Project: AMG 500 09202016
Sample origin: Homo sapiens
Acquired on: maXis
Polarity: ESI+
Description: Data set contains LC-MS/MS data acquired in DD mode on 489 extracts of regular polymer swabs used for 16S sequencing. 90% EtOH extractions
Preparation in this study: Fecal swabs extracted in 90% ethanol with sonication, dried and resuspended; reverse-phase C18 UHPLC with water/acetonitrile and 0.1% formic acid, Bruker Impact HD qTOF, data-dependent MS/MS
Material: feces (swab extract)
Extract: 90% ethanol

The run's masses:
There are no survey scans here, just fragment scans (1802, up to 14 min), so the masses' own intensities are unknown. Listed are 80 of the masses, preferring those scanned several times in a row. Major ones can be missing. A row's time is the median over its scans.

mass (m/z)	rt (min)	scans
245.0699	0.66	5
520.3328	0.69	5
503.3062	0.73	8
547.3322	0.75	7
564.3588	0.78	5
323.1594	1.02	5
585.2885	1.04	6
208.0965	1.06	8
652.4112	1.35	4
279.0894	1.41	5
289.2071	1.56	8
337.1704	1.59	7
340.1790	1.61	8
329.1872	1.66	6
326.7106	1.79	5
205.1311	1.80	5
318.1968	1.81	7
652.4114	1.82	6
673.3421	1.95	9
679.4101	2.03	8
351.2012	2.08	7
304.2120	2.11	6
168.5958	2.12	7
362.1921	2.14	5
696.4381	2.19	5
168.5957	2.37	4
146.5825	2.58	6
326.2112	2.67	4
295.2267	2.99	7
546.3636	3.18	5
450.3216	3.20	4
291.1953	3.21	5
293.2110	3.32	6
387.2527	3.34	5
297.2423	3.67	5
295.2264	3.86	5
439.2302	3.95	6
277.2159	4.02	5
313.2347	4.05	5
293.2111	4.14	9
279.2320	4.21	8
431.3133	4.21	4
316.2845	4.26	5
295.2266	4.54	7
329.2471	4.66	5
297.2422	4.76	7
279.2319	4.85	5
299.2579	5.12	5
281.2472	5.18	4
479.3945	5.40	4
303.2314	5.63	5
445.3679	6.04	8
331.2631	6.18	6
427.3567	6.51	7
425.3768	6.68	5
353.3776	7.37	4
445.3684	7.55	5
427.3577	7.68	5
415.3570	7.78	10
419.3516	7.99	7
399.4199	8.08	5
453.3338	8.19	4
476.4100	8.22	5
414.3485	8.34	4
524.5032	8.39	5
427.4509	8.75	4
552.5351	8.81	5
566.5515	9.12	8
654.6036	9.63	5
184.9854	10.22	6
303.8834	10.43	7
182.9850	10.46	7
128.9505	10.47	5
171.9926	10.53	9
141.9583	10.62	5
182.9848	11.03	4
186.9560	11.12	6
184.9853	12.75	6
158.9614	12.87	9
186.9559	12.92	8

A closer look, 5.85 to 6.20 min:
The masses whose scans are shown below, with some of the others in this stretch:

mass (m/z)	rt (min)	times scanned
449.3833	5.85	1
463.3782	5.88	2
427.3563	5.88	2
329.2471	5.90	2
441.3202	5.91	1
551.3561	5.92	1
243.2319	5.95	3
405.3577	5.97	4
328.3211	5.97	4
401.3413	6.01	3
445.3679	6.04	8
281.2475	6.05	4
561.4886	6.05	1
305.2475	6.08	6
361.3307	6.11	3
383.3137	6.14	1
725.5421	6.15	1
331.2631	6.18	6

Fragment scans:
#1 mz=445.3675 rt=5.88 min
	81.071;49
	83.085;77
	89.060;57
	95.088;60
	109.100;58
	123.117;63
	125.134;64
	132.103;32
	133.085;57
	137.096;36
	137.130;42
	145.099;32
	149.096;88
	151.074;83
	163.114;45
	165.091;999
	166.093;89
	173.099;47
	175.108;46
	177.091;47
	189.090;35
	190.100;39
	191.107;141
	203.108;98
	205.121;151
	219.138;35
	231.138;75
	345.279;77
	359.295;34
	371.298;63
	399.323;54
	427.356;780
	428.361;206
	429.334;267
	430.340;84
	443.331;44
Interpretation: Likely formula C29H48O3 ([M+H]+, ion C29H49O3+). Likely class: Prenol lipids.
Peak assignments: 429.334 C28H45O3+; 427.356 C29H47O2+; 345.279 C23H37O2+; 231.138 C15H19O2+; 191.107 C12H15O2+; 177.091 C11H13O2+; 165.091 C10H13O2+; 151.074 C9H11O2+; 149.096 C10H13O+; 123.117 C9H15+; 109.100 C8H13+; 83.085 C6H11+; 81.071 C6H9+
Chance of each structure for C29H48O3 [M+H]+: Cc1c(C)c2c(c(C)c1O)CC(=O)C(C)(CCCC(C)CCCC(C)CCCC(C)C)O2 (0.04); Cc1c(C)c2c(c(C)c1O)CCC(C)(CCCC(C)CCCC(C)CCCC(C)C=O)O2 (in silico) (0.03); Cc1c(C)c2c(c(C)c1O)CCC(C)(CCCC(C)CCCC(C)CCCC1(C)CO1)O2 (in silico) (0.03); not listed (0.90)

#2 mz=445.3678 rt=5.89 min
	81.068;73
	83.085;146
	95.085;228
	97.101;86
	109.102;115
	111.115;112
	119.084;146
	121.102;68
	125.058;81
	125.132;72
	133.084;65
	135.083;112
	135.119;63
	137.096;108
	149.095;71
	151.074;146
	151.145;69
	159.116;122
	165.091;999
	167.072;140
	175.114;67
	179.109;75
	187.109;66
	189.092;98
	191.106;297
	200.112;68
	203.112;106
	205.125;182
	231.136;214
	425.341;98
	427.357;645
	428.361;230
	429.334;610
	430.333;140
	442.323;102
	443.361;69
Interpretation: Ion formula C29H49O3+; adduct and structure open. Likely class: Prenol lipids.
Peak assignments: 429.334 C28H45O3+; 427.357 C29H47O2+; 191.106 C12H15O2+; 189.092 C12H13O2+; 165.091 C10H13O2+; 159.116 C12H15+; 151.074 C9H11O2+; 149.095 C10H13O+; 137.096 C9H13O+; 125.132 C9H17+; 97.101 C7H13+; 95.085 C7H11+; 83.085 C6H11+

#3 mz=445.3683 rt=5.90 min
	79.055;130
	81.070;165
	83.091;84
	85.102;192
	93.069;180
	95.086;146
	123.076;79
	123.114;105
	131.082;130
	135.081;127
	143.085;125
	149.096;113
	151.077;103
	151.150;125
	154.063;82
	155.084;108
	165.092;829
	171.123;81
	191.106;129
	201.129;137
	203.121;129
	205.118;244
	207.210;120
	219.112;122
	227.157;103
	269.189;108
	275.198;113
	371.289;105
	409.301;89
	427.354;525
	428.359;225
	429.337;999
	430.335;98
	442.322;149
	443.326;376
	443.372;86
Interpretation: Ion formula C29H49O3+; adduct and structure open. This scan alone may not settle the call.

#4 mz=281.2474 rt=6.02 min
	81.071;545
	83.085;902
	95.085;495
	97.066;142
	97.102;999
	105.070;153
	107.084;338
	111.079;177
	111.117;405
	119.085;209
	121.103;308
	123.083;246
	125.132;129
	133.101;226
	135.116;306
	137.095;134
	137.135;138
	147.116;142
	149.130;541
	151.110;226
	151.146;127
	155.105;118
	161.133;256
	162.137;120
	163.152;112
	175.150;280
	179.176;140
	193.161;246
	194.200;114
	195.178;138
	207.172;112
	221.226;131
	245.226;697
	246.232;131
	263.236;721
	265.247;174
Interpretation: Ion formula C18H33O2+; adduct and structure open. This scan alone may not settle the call.
Peak assignments: 263.236 C18H31O+; 245.226 C18H29+; 221.226 C16H29+; 147.116 C11H15+; 137.095 C9H13O+; 133.101 C10H13+; 125.132 C9H17+; 119.085 C9H11+; 111.117 C8H15+; 111.079 C7H11O+; 105.070 C8H9+; 97.102 C7H13+; 95.085 C7H11+; 83.085 C6H11+

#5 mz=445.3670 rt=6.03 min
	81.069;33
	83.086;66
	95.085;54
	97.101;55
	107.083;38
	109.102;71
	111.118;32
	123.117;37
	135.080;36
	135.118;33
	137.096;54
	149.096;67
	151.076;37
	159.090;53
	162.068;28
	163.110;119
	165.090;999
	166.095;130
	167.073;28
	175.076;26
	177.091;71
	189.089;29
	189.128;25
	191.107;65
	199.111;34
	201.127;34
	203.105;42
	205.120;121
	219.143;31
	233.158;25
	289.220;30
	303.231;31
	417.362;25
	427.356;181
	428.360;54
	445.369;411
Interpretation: Likely formula C29H48O3 ([M+H]+, ion C29H49O3+). Likely class: Prenol lipids.
Peak assignments: 445.369 C29H49O3+ (precursor); 427.356 C29H47O2+; 191.107 C12H15O2+; 177.091 C11H13O2+; 165.090 C10H13O2+; 149.096 C10H13O+; 137.096 C9H13O+; 109.102 C8H13+; 97.101 C7H13+; 95.085 C7H11+; 83.086 C6H11+
Chance of each structure for C29H48O3 [M+H]+: Cc1c(C)c2c(c(C)c1O)CC(=O)C(C)(CCCC(C)CCCC(C)CCCC(C)C)O2 (0.09); Cc1c(C)c2c(c(C)c1O)CCC(C)(CCCC(C)CCCC(C)CCCC1(C)CO1)O2 (in silico) (0.07); Cc1c(C)c2c(c(C)c1O)CCC(C)(CCCC(C)CCCC(C)CCC1OC1(C)C)O2 (in silico) (0.03); not listed (0.81)

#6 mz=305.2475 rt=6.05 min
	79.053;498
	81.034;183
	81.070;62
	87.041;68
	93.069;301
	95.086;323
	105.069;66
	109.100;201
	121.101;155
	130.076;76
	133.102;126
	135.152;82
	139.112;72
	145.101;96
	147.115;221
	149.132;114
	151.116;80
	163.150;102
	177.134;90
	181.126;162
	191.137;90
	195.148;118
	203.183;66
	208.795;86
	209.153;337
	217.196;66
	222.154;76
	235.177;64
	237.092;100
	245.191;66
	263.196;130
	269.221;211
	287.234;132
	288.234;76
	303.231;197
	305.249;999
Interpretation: By mass alone: 149.132 C11H17+, 145.101 C11H13+, 139.112 C9H15O+, 121.101 C9H13+, 81.070 C6H9+.

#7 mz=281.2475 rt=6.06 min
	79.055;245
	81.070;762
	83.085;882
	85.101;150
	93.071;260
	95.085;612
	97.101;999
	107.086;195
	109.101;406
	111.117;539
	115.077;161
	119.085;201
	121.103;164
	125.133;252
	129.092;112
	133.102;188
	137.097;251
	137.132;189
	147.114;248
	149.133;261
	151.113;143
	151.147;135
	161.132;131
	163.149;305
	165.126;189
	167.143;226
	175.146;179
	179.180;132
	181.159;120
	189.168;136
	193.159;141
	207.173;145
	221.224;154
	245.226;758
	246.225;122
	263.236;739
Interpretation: Likely formula C18H32O2 ([M+H]+, ion C18H33O2+). Likely class: Fatty Acyls.
Peak assignments: 263.236 C18H31O+; 245.226 C18H29+; 193.159 C13H21O+; 181.159 C12H21O+; 179.180 C13H23+; 167.143 C11H19O+; 165.126 C11H17O+; 151.147 C11H19+; 149.133 C11H17+; 137.132 C10H17+; 137.097 C9H13O+; 133.102 C10H13+; 125.133 C9H17+; 119.085 C9H11+; 111.117 C8H15+; 109.101 C8H13+; 107.086 C8H11+; 97.101 C7H13+; 95.085 C7H11+; 93.071 C7H9+; 85.101 C6H13+; 83.085 C6H11+; 81.070 C6H9+; 79.055 C6H7+

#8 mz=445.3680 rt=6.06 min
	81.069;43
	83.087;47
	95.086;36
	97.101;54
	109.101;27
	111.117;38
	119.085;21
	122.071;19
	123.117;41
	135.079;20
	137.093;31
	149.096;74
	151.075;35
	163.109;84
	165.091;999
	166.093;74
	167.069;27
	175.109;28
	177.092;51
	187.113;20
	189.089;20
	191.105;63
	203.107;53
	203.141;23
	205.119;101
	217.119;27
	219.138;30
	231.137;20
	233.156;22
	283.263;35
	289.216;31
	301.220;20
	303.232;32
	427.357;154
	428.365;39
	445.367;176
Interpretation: Likely formula C29H48O3 ([M+H]+, ion C29H49O3+). Likely class: Prenol lipids.
Peak assignments: 445.367 C29H49O3+ (precursor); 427.357 C29H47O2+; 203.107 C13H15O2+; 177.092 C11H13O2+; 165.091 C10H13O2+; 149.096 C10H13O+; 123.117 C9H15+; 97.101 C7H13+; 81.069 C6H9+
Chance of each structure for C29H48O3 [M+H]+: Cc1c(C)c2c(c(C)c1O)CC(=O)C(C)(CCCC(C)CCCC(C)CCCC(C)C)O2 (0.09); Cc1c(C)c2c(c(C)c1O)CCC(C)(CCCC(C)CCCC(C)CCCC1(C)CO1)O2 (in silico) (0.07); Cc1c(C)c2c(c(C)c1O)CCC(C)(CCCC(C)CCCC(C)CCC1OC1(C)C)O2 (in silico) (0.03); not listed (0.81)

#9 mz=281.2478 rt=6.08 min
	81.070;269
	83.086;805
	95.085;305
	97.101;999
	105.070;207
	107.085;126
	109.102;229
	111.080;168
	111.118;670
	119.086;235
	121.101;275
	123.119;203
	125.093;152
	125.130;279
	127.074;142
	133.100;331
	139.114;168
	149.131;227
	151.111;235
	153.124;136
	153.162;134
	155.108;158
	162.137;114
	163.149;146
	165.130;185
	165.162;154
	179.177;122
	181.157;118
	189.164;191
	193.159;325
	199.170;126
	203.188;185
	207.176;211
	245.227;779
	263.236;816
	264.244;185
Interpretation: Likely formula C18H32O2 ([M+H]+, ion C18H33O2+). Likely class: Fatty Acyls.
Peak assignments: 263.236 C18H31O+; 245.227 C18H29+; 193.159 C13H21O+; 181.157 C12H21O+; 151.111 C10H15O+; 127.074 C7H11O2+; 121.101 C9H13+; 119.086 C9H11+; 111.080 C7H11O+; 107.085 C8H11+; 105.070 C8H9+; 97.101 C7H13+; 95.085 C7H11+; 83.086 C6H11+; 81.070 C6H9+

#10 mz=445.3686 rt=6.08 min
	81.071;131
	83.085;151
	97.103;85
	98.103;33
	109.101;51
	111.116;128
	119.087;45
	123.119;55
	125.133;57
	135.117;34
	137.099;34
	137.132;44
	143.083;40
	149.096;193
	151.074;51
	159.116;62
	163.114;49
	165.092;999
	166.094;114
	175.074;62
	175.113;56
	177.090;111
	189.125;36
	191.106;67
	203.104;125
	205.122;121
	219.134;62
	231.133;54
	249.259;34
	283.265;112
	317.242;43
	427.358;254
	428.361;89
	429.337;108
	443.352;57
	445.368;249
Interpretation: Ion formula C29H49O3+; adduct and structure open. Likely class: Prenol lipids.
Peak assignments: 445.368 C29H49O3+ (precursor); 429.337 C28H45O3+; 205.122 C13H17O2+; 191.106 C12H15O2+; 177.090 C11H13O2+; 165.092 C10H13O2+; 159.116 C12H15+; 151.074 C9H11O2+; 149.096 C10H13O+; 137.132 C10H17+; 125.133 C9H17+; 111.116 C8H15+; 109.101 C8H13+; 83.085 C6H11+
Chance of each structure for C29H48O3 [M+H]+: Cc1c(C)c2c(c(C)c1O)CC(=O)C(C)(CCCC(C)CCCC(C)CCCC(C)C)O2 (0.09); Cc1c(C)c2c(c(C)c1O)CCC(C)(CCCC(C)CCCC(C)CCCC1(C)CO1)O2 (in silico) (0.07); Cc1c(C)c2c(c(C)c1O)CCC(C)(CCCC(C)CCCC(C)CCC1OC1(C)C)O2 (in silico) (0.03); not listed (0.81)

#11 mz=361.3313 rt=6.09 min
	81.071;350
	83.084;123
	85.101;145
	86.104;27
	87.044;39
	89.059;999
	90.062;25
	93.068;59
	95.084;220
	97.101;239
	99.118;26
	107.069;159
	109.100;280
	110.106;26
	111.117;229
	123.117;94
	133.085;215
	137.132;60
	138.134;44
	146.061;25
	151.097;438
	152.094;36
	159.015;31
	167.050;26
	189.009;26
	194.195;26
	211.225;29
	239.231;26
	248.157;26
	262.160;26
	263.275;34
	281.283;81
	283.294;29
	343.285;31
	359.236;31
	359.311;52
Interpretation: Likely formula C21H44O4 ([M+H]+, ion C21H45O4+).
Peak assignments: 281.283 C19H37O+; 151.097 C6H15O4+; 137.132 C10H17+; 123.117 C9H15+; 111.117 C8H15+; 109.100 C8H13+; 97.101 C7H13+; 85.101 C6H13+; 81.071 C6H9+
Chance of each structure for C21H44O4 [M+H]+: 2-[2-(2-pentadecoxyethoxy)ethoxy]ethanol, CCCCCCCCCCCCCCCOCCOCCOCCO (0.45); 2-[2-[2-(3,7,11-trimethyldodecoxy)ethoxy]ethoxy]ethanol, CC(C)CCCC(C)CCCC(C)CCOCCOCCOCCO (0.04); CC(C)CCCCCCCCCCCCOCCOCCOCCO (in silico) (0.03); not listed (0.48)

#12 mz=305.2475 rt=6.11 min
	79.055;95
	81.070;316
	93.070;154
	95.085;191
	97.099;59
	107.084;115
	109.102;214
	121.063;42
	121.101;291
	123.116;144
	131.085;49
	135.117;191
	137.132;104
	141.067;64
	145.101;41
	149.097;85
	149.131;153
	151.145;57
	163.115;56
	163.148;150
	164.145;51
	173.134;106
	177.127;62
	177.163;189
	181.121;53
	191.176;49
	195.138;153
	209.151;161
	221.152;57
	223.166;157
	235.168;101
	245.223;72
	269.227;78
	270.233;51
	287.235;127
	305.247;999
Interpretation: Ion formula C20H33O2+; adduct and structure open.
Peak assignments: 305.247 C20H33O2+ (precursor); 270.233 C20H30+•; 269.227 C20H29+; 235.168 C15H23O2+; 195.138 C12H19O2+; 177.163 C13H21+; 177.127 C12H17O+; 163.148 C12H19+; 145.101 C11H13+; 137.132 C10H17+; 135.117 C10H15+; 131.085 C10H11+; 123.116 C9H15+; 121.101 C9H13+; 109.102 C8H13+; 95.085 C7H11+; 93.070 C7H9+; 81.070 C6H9+; 79.055 C6H7+

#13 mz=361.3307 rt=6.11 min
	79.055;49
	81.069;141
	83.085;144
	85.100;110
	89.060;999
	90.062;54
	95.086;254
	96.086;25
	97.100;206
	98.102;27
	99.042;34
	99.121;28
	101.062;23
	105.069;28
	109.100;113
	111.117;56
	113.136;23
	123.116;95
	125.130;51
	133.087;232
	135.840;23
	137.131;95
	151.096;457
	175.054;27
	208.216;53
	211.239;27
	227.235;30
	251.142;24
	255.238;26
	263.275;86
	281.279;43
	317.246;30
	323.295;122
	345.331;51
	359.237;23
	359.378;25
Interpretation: Likely formula C21H44O4 ([M+H]+, ion C21H45O4+).
Peak assignments: 151.096 C6H15O4+; 137.131 C10H17+; 123.116 C9H15+; 111.117 C8H15+; 109.100 C8H13+; 97.100 C7H13+; 95.086 C7H11+; 85.100 C6H13+; 83.085 C6H11+; 81.069 C6H9+
Chance of each structure for C21H44O4 [M+H]+: 2-[2-(2-pentadecoxyethoxy)ethoxy]ethanol, CCCCCCCCCCCCCCCOCCOCCOCCO (0.45); 2-[2-[2-(3,7,11-trimethyldodecoxy)ethoxy]ethoxy]ethanol, CC(C)CCCC(C)CCCC(C)CCOCCOCCOCCO (0.04); CC(C)CCCCCCCCCCCCOCCOCCOCCO (in silico) (0.03); not listed (0.48)

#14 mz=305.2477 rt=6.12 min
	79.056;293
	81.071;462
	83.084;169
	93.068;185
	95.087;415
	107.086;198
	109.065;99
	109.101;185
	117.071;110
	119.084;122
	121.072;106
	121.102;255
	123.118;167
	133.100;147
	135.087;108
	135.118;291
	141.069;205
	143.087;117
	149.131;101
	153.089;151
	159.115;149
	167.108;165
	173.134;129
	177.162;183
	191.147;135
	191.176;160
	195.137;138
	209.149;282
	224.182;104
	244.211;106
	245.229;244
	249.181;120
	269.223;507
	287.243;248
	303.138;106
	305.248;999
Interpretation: Ion formula C20H33O2+; adduct and structure open.

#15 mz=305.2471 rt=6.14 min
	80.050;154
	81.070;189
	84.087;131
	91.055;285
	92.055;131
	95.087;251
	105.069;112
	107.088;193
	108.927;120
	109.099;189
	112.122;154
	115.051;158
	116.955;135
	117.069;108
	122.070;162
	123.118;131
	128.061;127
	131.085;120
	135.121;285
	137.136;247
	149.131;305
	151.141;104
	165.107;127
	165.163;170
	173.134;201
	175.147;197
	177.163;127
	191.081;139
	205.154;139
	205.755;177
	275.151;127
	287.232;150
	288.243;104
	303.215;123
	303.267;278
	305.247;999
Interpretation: Ion formula C20H33O2+; adduct and structure open.

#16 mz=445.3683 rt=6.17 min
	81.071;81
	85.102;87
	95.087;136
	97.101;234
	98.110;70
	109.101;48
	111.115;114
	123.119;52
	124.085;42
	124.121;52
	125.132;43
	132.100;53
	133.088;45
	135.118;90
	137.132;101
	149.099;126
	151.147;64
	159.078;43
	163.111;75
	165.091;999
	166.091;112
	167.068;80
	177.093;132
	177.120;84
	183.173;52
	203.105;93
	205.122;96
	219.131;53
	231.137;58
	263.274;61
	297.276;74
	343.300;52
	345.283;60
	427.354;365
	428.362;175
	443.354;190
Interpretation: Tentative composition C29H49O3+.

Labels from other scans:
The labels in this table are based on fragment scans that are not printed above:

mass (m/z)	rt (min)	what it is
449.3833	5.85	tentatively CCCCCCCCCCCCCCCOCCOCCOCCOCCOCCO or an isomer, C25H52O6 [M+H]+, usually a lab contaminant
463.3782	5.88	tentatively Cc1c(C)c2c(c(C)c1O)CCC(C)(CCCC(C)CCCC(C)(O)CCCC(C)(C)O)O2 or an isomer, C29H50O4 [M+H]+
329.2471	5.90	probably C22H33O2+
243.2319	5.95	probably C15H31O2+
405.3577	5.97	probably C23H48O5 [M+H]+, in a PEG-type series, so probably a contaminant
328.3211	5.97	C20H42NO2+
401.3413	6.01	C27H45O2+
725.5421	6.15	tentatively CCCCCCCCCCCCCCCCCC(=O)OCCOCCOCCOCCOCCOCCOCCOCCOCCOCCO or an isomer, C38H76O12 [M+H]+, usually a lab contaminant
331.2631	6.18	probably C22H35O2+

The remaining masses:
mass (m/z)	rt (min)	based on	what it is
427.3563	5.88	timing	probably [M+H-2H2O]+ of the molecule that gives 463.3782 (C29H50O4)
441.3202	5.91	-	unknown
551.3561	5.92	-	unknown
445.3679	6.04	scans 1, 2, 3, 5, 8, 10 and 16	probably C29H48O3 [M+H]+
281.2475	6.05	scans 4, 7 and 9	probably C18H32O2 [M+H]+
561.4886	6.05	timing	probably [2M+H]+ of the molecule that gives 281.2475 (C18H32O2)
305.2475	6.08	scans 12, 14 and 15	C20H33O2+
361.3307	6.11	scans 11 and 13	probably C21H44O4 [M+H]+, in a PEG-type series, so probably a contaminant
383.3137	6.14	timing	probably [M+Na]+ of the molecule that gives 361.3307 (C21H44O4), in a PEG-type series, so probably a contaminant

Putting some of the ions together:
- At 5.88 min, 2 masses probably come from one molecule, tentatively Cc1c(C)c2c(c(C)c1O)CCC(C)(CCCC(C)CCCC(C)(O)CCCC(C)(C)O)O2 or an isomer (C29H50O4): 463.3782 [M+H]+ and 427.3563 [M+H-2H2O]+.
- At 6.05 min, 2 masses probably come from one molecule, C18H32O2: 281.2475 [M+H]+ and 561.4886 [2M+H]+.
- At 6.11 min, 2 masses probably come from one molecule, C21H44O4, in a PEG-type series, so probably a contaminant: 361.3307 [M+H]+ and 383.3137 [M+Na]+.